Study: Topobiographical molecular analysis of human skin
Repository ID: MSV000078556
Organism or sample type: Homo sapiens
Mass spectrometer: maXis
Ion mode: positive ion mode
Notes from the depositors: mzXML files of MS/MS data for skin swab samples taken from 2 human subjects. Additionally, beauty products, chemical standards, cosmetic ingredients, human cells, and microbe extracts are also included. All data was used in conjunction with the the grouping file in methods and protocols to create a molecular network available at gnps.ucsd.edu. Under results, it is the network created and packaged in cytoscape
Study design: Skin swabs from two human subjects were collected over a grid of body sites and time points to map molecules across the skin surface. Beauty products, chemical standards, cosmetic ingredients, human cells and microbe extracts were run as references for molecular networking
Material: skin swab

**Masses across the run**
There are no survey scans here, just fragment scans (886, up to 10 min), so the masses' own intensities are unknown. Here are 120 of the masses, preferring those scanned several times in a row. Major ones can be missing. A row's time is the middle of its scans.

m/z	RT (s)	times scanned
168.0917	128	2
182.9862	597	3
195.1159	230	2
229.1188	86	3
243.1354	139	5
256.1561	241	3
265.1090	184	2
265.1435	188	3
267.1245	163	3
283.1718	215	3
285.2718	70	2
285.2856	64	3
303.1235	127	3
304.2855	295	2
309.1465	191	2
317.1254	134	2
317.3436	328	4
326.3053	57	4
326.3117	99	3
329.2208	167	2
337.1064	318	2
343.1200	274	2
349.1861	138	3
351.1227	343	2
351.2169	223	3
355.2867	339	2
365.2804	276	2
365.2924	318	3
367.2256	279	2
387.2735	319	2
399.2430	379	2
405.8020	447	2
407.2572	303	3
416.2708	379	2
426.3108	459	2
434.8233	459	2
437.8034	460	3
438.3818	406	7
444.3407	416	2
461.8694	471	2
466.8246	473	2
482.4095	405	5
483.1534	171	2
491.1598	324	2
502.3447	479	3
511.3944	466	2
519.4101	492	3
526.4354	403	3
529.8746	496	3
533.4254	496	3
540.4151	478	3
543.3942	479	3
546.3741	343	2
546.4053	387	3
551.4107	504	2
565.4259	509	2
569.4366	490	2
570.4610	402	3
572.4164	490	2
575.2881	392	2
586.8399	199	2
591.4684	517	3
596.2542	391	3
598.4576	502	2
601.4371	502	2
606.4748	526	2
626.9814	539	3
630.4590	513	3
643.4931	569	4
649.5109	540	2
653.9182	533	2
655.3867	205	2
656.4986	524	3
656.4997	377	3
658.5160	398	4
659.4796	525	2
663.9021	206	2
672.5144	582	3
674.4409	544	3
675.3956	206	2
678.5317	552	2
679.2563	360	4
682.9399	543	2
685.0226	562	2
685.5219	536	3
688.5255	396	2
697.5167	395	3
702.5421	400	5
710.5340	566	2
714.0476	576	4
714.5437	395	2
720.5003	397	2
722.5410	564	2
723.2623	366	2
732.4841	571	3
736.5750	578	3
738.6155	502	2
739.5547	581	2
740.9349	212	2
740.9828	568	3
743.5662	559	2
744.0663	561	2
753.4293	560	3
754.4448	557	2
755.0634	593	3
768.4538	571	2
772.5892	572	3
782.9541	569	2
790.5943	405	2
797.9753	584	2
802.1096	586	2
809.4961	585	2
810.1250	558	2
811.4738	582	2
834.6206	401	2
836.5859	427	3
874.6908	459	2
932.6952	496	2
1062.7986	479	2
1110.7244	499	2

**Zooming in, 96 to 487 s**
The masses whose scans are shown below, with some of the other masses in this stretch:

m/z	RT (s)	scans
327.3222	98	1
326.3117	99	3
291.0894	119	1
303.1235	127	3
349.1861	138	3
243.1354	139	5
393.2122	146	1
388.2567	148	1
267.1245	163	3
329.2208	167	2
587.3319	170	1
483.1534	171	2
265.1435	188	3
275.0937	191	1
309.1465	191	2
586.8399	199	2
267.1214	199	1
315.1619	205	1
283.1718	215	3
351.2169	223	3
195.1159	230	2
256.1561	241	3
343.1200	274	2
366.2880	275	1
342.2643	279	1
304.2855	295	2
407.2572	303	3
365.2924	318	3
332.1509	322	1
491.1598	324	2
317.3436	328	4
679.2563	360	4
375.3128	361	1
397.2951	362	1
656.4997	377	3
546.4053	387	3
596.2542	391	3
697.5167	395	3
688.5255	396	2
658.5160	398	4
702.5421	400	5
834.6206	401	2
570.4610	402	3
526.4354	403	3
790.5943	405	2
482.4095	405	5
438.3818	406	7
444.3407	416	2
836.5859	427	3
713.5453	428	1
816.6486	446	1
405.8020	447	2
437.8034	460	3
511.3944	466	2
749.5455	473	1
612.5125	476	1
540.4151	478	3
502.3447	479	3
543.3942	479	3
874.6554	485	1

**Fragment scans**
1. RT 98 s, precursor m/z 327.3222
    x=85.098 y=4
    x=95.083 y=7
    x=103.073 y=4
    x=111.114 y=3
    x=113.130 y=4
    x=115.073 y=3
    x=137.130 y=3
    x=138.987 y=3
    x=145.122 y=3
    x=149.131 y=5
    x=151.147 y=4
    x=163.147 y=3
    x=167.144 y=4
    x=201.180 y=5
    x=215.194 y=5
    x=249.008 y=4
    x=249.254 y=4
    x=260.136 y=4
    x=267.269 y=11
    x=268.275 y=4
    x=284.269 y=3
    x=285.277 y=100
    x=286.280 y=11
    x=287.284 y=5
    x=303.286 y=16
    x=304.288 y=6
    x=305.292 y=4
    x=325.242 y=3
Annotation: Best ion formula, uncertain: C21H43O2+. This scan alone may not settle the call.
Assigned peaks: 95.083: C7H11+ | 103.073: C5H11O2+ | 149.131: C11H17+ | 151.147: C11H19+ | 267.269: C18H35O+ | 285.277: C18H37O2+

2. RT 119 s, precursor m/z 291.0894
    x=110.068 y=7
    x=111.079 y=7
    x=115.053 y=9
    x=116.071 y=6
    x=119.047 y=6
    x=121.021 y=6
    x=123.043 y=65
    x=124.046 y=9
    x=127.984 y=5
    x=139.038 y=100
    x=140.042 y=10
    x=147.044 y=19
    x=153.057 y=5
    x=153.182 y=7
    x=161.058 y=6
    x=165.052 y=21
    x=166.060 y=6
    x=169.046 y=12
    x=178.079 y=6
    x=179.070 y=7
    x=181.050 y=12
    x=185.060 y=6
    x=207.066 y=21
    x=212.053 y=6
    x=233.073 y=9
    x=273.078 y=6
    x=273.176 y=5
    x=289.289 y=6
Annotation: Likely epicatechin, Oc1cc(O)c2c(c1)OC(c1ccc(O)c(O)c1)C(O)C2 (C15H14O6, [M+H]+). Class: Flavonoids.
Candidates for C15H14O6 [M+H]+, with the chance of each: epicatechin, Oc1cc(O)c2c(c1)OC(c1ccc(O)c(O)c1)C(O)C2, p=0.79 | something else, p=0.21
Assigned peaks: 111.079: C7H11O+ | 115.053: C9H7+ | 119.047: C8H7O+ | 123.043: C7H7O2+ | 139.038: C7H7O3+ | 147.044: C9H7O2+ | 161.058: C10H9O2+ | 165.052: C9H9O3+ | 179.070: C10H11O3+ | 181.050: C9H9O4+ | 185.060: C12H9O2+ | 207.066: C11H11O4+

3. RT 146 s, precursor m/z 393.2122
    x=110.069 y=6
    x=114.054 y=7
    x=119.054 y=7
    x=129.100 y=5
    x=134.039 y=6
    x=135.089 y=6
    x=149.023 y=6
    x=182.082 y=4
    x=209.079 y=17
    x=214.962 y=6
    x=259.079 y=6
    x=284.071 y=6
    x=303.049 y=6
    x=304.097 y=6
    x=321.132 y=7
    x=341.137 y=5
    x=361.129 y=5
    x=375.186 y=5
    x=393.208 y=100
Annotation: Ion formula C16H34NaO9+; adduct and structure open. Another ion of the same compound would help confirm this.

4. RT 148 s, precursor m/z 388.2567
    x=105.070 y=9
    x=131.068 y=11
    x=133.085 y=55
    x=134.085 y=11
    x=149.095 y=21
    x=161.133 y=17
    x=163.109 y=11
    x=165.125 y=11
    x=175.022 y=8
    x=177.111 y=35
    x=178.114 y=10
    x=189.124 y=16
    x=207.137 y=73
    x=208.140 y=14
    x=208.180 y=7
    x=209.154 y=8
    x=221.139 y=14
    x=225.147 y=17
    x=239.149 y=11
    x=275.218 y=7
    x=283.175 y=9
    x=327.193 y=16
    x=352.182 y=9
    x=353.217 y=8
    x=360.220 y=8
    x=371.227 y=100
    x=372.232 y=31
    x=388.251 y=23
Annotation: Likely Octaethylene glycol, OCCOCCOCCOCCOCCOCCOCCOCCO (C16H34O9, [M+NH4]+). Class: Organooxygen compounds.
Candidates for C16H34O9 [M+NH4]+, with the chance of each: Octaethylene glycol, OCCOCCOCCOCCOCCOCCOCCOCCO, p=0.79 | something else, p=0.21
Assigned peaks: 105.070: C8H9+ | 131.068: C6H11O3+ | 133.085: C6H13O3+ | 149.095: C10H13O+ | 161.133: C12H17+ | 165.125: C11H17O+ | 175.022: C6H7O6+ | 177.111: C8H17O4+ | 189.124: C13H17O+ | 207.137: C13H19O2+ | 209.154: C13H21O2+ | 225.147: C13H21O3+ | 239.149: C10H23O6+ | 275.218: C15H31O4+ | 283.175: C12H27O7+ | 353.217: C16H33O8+ | 371.227: C16H35O9+ | 388.251: C16H38NO9+ (precursor)

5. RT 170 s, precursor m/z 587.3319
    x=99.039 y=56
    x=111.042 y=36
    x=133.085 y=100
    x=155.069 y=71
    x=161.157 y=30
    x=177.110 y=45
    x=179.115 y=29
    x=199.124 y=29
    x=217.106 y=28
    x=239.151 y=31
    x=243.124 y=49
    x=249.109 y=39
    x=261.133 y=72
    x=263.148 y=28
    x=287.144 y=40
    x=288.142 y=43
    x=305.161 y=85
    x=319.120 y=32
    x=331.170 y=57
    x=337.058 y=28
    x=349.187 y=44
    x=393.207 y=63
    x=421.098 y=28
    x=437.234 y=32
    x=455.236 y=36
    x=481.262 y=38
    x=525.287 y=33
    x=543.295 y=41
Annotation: Best ion formula, uncertain: C26H51O14+. This scan alone may not settle the call.
Assigned peaks: 111.042: C6H7O2+ | 133.085: C6H13O3+ | 155.069: C8H11O3+ | 177.110: C8H17O4+ | 217.106: C10H17O5+ | 249.109: C14H17O4+ | 261.133: C12H21O6+ | 263.148: C12H23O6+ | 287.144: C21H19O+ | 305.161: C14H25O7+ | 319.120: C10H23O11+ | 337.058: C8H17O14+ | 349.187: C16H29O8+ | 393.207: C18H33O9+ | 437.234: C20H37O10+ | 481.262: C22H41O11+ | 525.287: C24H45O12+ | 543.295: C24H47O13+

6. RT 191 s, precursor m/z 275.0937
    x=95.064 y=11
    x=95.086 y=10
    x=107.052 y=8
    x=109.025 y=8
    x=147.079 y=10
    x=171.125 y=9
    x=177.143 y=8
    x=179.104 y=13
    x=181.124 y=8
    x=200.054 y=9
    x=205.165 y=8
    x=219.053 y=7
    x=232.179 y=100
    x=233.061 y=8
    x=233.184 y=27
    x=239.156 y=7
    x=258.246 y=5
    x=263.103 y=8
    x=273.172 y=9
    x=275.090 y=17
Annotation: Best ion formula, uncertain: C15H15O5+. This scan alone may not settle the call. Much of the strong signal is not assigned to this ion.

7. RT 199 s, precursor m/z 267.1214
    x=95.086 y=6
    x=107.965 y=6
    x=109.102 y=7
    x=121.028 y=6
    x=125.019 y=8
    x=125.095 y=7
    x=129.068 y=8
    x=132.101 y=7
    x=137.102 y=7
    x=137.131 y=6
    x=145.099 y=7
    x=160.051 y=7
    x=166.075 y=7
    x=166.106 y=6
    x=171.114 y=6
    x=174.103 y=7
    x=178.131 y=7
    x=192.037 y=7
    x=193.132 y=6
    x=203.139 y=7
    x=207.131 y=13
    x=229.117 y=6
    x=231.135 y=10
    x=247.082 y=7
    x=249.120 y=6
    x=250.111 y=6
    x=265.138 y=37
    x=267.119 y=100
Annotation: Best ion formula, uncertain: C14H19O5+. This scan alone may not settle the call.

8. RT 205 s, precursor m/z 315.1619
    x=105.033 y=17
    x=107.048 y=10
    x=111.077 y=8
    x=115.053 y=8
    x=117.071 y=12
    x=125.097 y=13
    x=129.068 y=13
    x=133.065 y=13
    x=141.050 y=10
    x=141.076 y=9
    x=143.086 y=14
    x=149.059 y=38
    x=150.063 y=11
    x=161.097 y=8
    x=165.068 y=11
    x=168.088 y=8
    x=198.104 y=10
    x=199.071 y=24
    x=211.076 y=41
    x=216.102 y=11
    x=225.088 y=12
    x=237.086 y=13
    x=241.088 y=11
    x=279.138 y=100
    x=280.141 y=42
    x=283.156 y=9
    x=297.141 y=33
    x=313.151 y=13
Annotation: Best ion formula, uncertain: C19H23O4+.
Candidates for C19H22O4 [M+H]+, with the chance of each: Oc1ccc2cc1-c1cc(ccc1O)CCC(O)CC(O)CC2, p=0.15 | Cryptofolione, O=C1C=CCC(C=CCC(O)CC(O)C=Cc2ccccc2)O1, p=0.05 | something else, p=0.80
Assigned peaks: 105.033: C7H5O+ | 107.048: C7H7O+ | 115.053: C9H7+ | 125.097: C8H13O+ | 129.068: C10H9+ | 133.065: C9H9O+ | 143.086: C11H11+ | 149.059: C9H9O2+ | 161.097: C11H13O+ | 165.068: C13H9+ | 211.076: C14H11O2+ | 225.088: C15H13O2+ | 279.138: C19H19O2+

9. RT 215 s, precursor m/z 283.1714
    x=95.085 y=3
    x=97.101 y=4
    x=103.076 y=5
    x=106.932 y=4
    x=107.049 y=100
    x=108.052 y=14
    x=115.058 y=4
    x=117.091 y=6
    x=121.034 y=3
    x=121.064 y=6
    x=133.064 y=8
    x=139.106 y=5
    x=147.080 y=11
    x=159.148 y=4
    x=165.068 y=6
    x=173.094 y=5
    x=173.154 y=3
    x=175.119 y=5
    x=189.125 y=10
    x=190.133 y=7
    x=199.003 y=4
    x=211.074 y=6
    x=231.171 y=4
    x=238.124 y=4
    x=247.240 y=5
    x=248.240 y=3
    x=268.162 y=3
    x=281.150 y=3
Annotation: Best ion formula, uncertain: C19H23O2+.
Assigned peaks: 103.076: C5H11O2+ | 107.049: C7H7O+ | 117.091: C6H13O2+ | 121.064: C8H9O+ | 133.064: C9H9O+ | 147.080: C10H11O+ | 165.068: C13H9+ | 173.094: C12H13O+ | 189.125: C13H17O+ | 211.074: C14H11O2+

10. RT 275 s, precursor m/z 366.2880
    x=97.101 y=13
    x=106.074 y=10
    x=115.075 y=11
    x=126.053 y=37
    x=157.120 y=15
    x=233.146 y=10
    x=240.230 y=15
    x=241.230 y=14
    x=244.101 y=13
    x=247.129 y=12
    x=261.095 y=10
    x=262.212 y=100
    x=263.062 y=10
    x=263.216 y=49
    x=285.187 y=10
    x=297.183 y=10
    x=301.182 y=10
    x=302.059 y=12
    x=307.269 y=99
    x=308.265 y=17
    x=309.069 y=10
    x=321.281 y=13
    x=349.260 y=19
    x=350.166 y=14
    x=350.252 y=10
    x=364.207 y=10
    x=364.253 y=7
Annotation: Best ion formula, uncertain: C18H40NO6+. This scan alone may not settle the call.

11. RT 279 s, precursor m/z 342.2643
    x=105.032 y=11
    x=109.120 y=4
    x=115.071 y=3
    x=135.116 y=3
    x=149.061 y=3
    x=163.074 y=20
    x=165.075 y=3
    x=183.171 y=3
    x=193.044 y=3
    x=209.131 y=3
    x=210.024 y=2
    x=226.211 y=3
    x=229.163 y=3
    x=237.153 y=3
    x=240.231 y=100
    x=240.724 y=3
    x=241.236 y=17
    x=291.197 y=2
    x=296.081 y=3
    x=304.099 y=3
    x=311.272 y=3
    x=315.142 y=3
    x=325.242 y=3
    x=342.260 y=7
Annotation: Best ion formula, uncertain: C19H36NO4+. This scan alone may not settle the call.
Assigned peaks: 105.032: C7H5O+ | 163.074: C10H11O2+ | 240.231: C15H30NO+ | 342.260: C19H36NO4+ (precursor)

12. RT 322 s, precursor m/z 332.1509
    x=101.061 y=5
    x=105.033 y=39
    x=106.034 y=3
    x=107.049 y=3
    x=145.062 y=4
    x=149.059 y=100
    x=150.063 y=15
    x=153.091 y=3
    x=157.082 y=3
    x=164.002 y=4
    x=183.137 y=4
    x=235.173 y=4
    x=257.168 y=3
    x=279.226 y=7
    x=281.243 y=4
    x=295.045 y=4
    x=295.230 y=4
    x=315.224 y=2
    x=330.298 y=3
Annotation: Likely Diethylene glycol dibenzoate, O=C(OCCOCCOC(=O)c1ccccc1)c1ccccc1 (C18H18O5, [M+NH4]+). Class: Benzene and substituted derivatives. This scan alone may not settle the call.
Candidates for C18H18O5 [M+NH4]+, with the chance of each: Diethylene glycol dibenzoate, O=C(OCCOCCOC(=O)c1ccccc1)c1ccccc1, p=0.81 | something else, p=0.19
Assigned peaks: 105.033: C7H5O+ benzoyl | 149.059: C9H9O2+

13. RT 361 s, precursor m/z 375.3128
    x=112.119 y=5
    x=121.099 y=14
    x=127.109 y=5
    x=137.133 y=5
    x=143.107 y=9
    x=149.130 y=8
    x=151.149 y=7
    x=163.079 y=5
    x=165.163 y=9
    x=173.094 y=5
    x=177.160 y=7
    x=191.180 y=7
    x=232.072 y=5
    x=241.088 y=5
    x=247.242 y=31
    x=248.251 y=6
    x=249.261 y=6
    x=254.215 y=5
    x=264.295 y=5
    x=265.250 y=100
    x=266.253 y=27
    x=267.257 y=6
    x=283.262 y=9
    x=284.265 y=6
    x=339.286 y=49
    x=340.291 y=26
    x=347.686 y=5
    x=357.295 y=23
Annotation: Likely the lipid MG 18:0;O (C21H42O5, [M+H]+).
Assigned peaks: 121.099: C9H13+ | 137.133: C10H17+ | 143.107: C8H15O2+ | 149.130: C11H17+ | 165.163: C12H21+ | 191.180: C14H23+ | 247.242: C18H31+ | 265.250: C18H33O+ | 283.262: C18H35O2+ | 339.286: C21H39O3+ | 357.295: C21H41O4+

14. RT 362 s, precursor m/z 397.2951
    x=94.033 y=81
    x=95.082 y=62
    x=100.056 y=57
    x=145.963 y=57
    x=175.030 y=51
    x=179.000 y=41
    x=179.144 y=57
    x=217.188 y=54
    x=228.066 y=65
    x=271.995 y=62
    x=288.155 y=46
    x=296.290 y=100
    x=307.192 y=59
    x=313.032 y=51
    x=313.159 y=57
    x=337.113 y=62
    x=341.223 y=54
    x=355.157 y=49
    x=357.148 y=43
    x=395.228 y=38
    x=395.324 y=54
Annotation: Comes out with scan 13, and together they fit one molecule, C21H42O5, as [M+H]+ there and [M+Na]+ here. That would make the ion C21H42NaO5+.

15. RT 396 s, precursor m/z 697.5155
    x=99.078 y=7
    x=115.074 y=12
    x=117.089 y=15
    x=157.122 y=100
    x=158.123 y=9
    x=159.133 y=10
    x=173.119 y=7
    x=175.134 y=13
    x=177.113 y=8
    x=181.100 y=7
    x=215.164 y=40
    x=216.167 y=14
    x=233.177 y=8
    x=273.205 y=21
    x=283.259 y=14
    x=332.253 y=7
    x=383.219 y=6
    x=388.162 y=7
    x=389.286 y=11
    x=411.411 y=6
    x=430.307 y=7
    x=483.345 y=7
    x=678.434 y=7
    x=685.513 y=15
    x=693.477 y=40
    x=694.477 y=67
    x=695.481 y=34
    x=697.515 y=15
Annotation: Best ion formula, uncertain: C36H73O12+. This scan alone may not settle the call.
Assigned peaks: 99.078: C6H11O+ | 115.074: C6H11O2+ | 117.089: C6H13O2+ | 157.122: C9H17O2+ | 177.113: C8H17O4+ | 181.100: C14H13+ | 215.164: C12H23O3+ | 273.205: C15H29O4+ | 283.259: C18H35O2+ | 383.219: C24H31O4+ | 389.286: C21H41O6+ | 483.345: C24H51O9+

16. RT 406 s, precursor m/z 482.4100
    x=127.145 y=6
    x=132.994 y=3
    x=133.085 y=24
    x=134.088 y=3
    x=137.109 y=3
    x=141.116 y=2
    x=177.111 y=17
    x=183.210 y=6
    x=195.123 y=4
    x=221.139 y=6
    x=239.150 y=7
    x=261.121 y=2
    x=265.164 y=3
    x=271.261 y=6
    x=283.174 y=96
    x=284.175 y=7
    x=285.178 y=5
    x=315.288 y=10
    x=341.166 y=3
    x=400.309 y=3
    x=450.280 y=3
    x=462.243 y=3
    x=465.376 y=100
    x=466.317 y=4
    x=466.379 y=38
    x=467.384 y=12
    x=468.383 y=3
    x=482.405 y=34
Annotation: Ion C25H56NO7+, likely [M+NH4]+ of C25H52O7; structure open. Class: Organooxygen compounds.
Candidates for C25H52O7 [M+NH4]+, with the chance of each: CCCCCCCCCCCCCOCCOCCOCCOCCOCCOCCO, p=0.33 | CC(C)CCCCCCCCCCOCCOCCOCCOCCOCCOCCO, p=0.15 | something else, p=0.52
Assigned peaks: 183.210: C13H27+ | 283.174: C12H27O7+ | 465.376: C25H53O7+ | 482.405: C25H56NO7+ (precursor)

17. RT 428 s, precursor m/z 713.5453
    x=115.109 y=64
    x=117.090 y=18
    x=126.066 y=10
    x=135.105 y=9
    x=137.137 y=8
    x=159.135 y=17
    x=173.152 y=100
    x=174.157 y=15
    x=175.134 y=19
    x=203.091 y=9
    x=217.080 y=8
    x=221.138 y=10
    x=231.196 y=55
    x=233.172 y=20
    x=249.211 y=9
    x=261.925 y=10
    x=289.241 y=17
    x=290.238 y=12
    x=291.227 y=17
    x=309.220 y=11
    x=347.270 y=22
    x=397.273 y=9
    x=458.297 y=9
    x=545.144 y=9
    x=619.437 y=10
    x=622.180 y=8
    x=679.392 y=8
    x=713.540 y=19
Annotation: Best ion formula, uncertain: C37H77O12+. This scan alone may not settle the call.
Candidates for C37H76O12 [M+H]+, with the chance of each: CCCCOCCCOCCCOCCCOCCCOCCCOCCCOCCCOCCCOCCCOCCCOCCCO, p=0.15 | CCCCOCC(C)OCC(C)OCC(C)OCC(C)OCC(C)OCC(C)OCC(C)OCC(C)OCC(C)OCC(C)OCC(C)O, p=0.15 | CCCCOC(C)COC(C)COC(C)COC(C)COC(C)COC(C)COC(C)COC(C)COC(C)COC(C)COC(C)CO, p=0.12 | something else, p=0.58
Assigned peaks: 115.109: C7H15O+ | 117.090: C6H13O2+ | 159.135: C9H19O2+ | 173.152: C10H21O2+ | 175.134: C9H19O3+ | 203.091: C9H15O5+ | 221.138: C10H21O5+ | 231.196: C13H27O3+ | 233.172: C12H25O4+ | 291.227: C19H31O2+ | 309.220: C22H29O+ | 347.270: C26H35+ | 397.273: C19H41O8+ | 713.540: C37H77O12+ (precursor)

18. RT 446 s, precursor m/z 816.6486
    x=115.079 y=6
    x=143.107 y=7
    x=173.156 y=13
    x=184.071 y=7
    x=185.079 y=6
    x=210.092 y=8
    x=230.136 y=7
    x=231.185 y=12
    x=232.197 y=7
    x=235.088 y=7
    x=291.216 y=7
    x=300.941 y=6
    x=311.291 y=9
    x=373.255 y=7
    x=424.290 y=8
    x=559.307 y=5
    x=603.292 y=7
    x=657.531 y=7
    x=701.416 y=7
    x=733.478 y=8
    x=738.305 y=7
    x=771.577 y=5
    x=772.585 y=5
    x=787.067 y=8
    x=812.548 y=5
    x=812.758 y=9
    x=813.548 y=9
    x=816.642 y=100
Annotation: Best ion formula, uncertain: C46H91NO8P+.

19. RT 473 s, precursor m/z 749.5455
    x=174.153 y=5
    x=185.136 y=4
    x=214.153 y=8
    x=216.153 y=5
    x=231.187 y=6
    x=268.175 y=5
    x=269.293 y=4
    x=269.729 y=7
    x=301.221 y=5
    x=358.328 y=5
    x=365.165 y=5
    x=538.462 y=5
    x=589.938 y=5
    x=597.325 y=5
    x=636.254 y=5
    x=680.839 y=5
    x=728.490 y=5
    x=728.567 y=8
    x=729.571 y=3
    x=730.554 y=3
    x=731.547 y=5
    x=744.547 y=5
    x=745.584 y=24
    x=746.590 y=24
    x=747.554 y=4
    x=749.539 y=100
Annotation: Best ion formula, uncertain: C38H78NaO12+. Another ion of the same compound would help confirm this.

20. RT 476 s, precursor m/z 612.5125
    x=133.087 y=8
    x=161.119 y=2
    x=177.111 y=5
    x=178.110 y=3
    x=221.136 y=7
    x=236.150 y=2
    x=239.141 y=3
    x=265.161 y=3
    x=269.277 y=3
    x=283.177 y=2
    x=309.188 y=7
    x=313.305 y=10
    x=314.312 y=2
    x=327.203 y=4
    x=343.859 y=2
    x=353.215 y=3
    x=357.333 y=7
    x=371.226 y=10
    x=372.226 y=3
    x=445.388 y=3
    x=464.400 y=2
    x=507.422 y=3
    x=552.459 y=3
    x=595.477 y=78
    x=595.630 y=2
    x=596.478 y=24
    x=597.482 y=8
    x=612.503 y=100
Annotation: [M+NH4]+ of C32H66O9; a weak lead is CCCCCCCCCCCCCCCCOCCOCCOCCOCCOCCOCCOCCOCCO or something close to it. Class: Organooxygen compounds.
Assigned peaks: 265.161: C12H25O6+ | 309.188: C14H29O7+ | 313.305: C20H41O2+ | 371.226: C16H35O9+ | 507.422: C28H59O7+ | 595.477: C32H67O9+ | 612.503: C32H70NO9+ (precursor)

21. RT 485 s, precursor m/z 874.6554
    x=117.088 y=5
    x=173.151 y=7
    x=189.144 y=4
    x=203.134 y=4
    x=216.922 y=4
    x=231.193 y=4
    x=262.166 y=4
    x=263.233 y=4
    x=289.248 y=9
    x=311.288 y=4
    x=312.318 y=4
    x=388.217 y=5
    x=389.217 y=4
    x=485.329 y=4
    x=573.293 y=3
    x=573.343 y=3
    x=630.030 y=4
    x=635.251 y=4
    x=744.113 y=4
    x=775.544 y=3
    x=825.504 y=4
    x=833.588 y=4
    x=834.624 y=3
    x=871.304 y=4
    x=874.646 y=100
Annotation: Best ion formula, uncertain: C48H93NO10P+.
Assigned peaks: 117.088: C6H13O2+ | 173.151: C10H21O2+ | 231.193: C13H27O3+ | 262.166: C12H24NO5+ | 263.233: C18H31O+ | 289.248: C20H33O+ | 775.544: C42H80O10P+ | 834.624: C45H89NO10P+ | 874.646: C48H93NO10P+ (precursor)

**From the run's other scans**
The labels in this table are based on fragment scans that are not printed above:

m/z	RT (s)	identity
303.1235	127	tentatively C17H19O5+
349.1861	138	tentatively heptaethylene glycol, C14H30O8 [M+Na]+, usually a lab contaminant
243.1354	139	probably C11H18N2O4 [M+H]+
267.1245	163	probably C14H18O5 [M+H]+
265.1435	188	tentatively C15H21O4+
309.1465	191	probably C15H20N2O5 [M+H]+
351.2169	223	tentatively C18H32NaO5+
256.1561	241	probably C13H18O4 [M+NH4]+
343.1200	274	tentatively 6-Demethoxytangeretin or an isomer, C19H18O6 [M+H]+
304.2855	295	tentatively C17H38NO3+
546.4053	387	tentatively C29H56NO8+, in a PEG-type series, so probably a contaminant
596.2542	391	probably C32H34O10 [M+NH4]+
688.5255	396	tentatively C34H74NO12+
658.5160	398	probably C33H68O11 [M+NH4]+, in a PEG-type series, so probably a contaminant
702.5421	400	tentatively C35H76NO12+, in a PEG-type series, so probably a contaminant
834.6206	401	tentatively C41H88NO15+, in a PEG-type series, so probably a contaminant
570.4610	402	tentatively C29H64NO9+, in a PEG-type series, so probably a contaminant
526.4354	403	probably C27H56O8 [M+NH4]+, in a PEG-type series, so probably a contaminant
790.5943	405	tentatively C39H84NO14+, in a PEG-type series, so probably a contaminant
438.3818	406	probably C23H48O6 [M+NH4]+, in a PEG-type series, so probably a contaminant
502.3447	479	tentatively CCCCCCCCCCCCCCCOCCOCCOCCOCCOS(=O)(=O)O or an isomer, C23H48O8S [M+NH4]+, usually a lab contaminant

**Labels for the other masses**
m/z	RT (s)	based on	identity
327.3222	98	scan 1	tentatively C21H43O2+
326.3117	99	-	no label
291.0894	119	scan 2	likely epicatechin, C15H14O6 [M+H]+
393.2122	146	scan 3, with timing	probably [M+Na]+ of the molecule that gives 388.2567 (likely Octaethylene glycol), usually a lab contaminant
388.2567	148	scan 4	likely Octaethylene glycol, C16H34O9 [M+NH4]+, usually a lab contaminant
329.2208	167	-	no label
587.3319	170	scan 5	tentatively C26H51O14+
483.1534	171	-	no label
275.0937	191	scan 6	tentatively C15H15O5+ (the spectrum may be mixed)
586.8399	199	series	likely a PEG-type polymer or detergent, in a series 44.026 Da apart in neutral mass
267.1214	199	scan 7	tentatively C14H19O5+
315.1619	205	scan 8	tentatively C19H23O4+
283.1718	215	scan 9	tentatively C19H23O2+
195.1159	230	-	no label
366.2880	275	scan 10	tentatively C18H40NO6+
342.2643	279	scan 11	tentatively C19H36NO4+
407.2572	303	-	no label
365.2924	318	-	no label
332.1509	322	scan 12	likely Diethylene glycol dibenzoate, C18H18O5 [M+NH4]+, usually a lab contaminant
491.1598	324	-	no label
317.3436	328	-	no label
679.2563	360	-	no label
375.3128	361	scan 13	likely MG 18:0;O, C21H42O5 [M+H]+
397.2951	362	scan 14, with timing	probably [M+Na]+ of the molecule that gives 375.3128 (likely MG 18:0;O)
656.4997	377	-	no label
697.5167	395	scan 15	tentatively C36H73O12+
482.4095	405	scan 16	probably C25H52O7 [M+NH4]+, in a PEG-type series, so probably a contaminant
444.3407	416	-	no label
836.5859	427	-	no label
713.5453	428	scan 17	tentatively C37H77O12+
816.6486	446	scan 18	tentatively C46H91NO8P+
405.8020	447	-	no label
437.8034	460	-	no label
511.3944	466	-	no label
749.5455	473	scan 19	tentatively C38H78NaO12+
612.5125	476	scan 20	tentatively CCCCCCCCCCCCCCCCOCCOCCOCCOCCOCCOCCOCCOCCO or an isomer, C32H66O9 [M+NH4]+, usually a lab contaminant
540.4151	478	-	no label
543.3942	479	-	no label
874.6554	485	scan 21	tentatively C48H93NO10P+

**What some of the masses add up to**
- At 148 s, 2 masses probably come from one molecule, likely Octaethylene glycol (C16H34O9), usually a lab contaminant: 388.2567 [M+NH4]+ and 393.2122 [M+Na]+.
- At 361 s, 2 masses probably come from one molecule, likely MG 18:0;O (C21H42O5): 375.3128 [M+H]+ and 397.2951 [M+Na]+.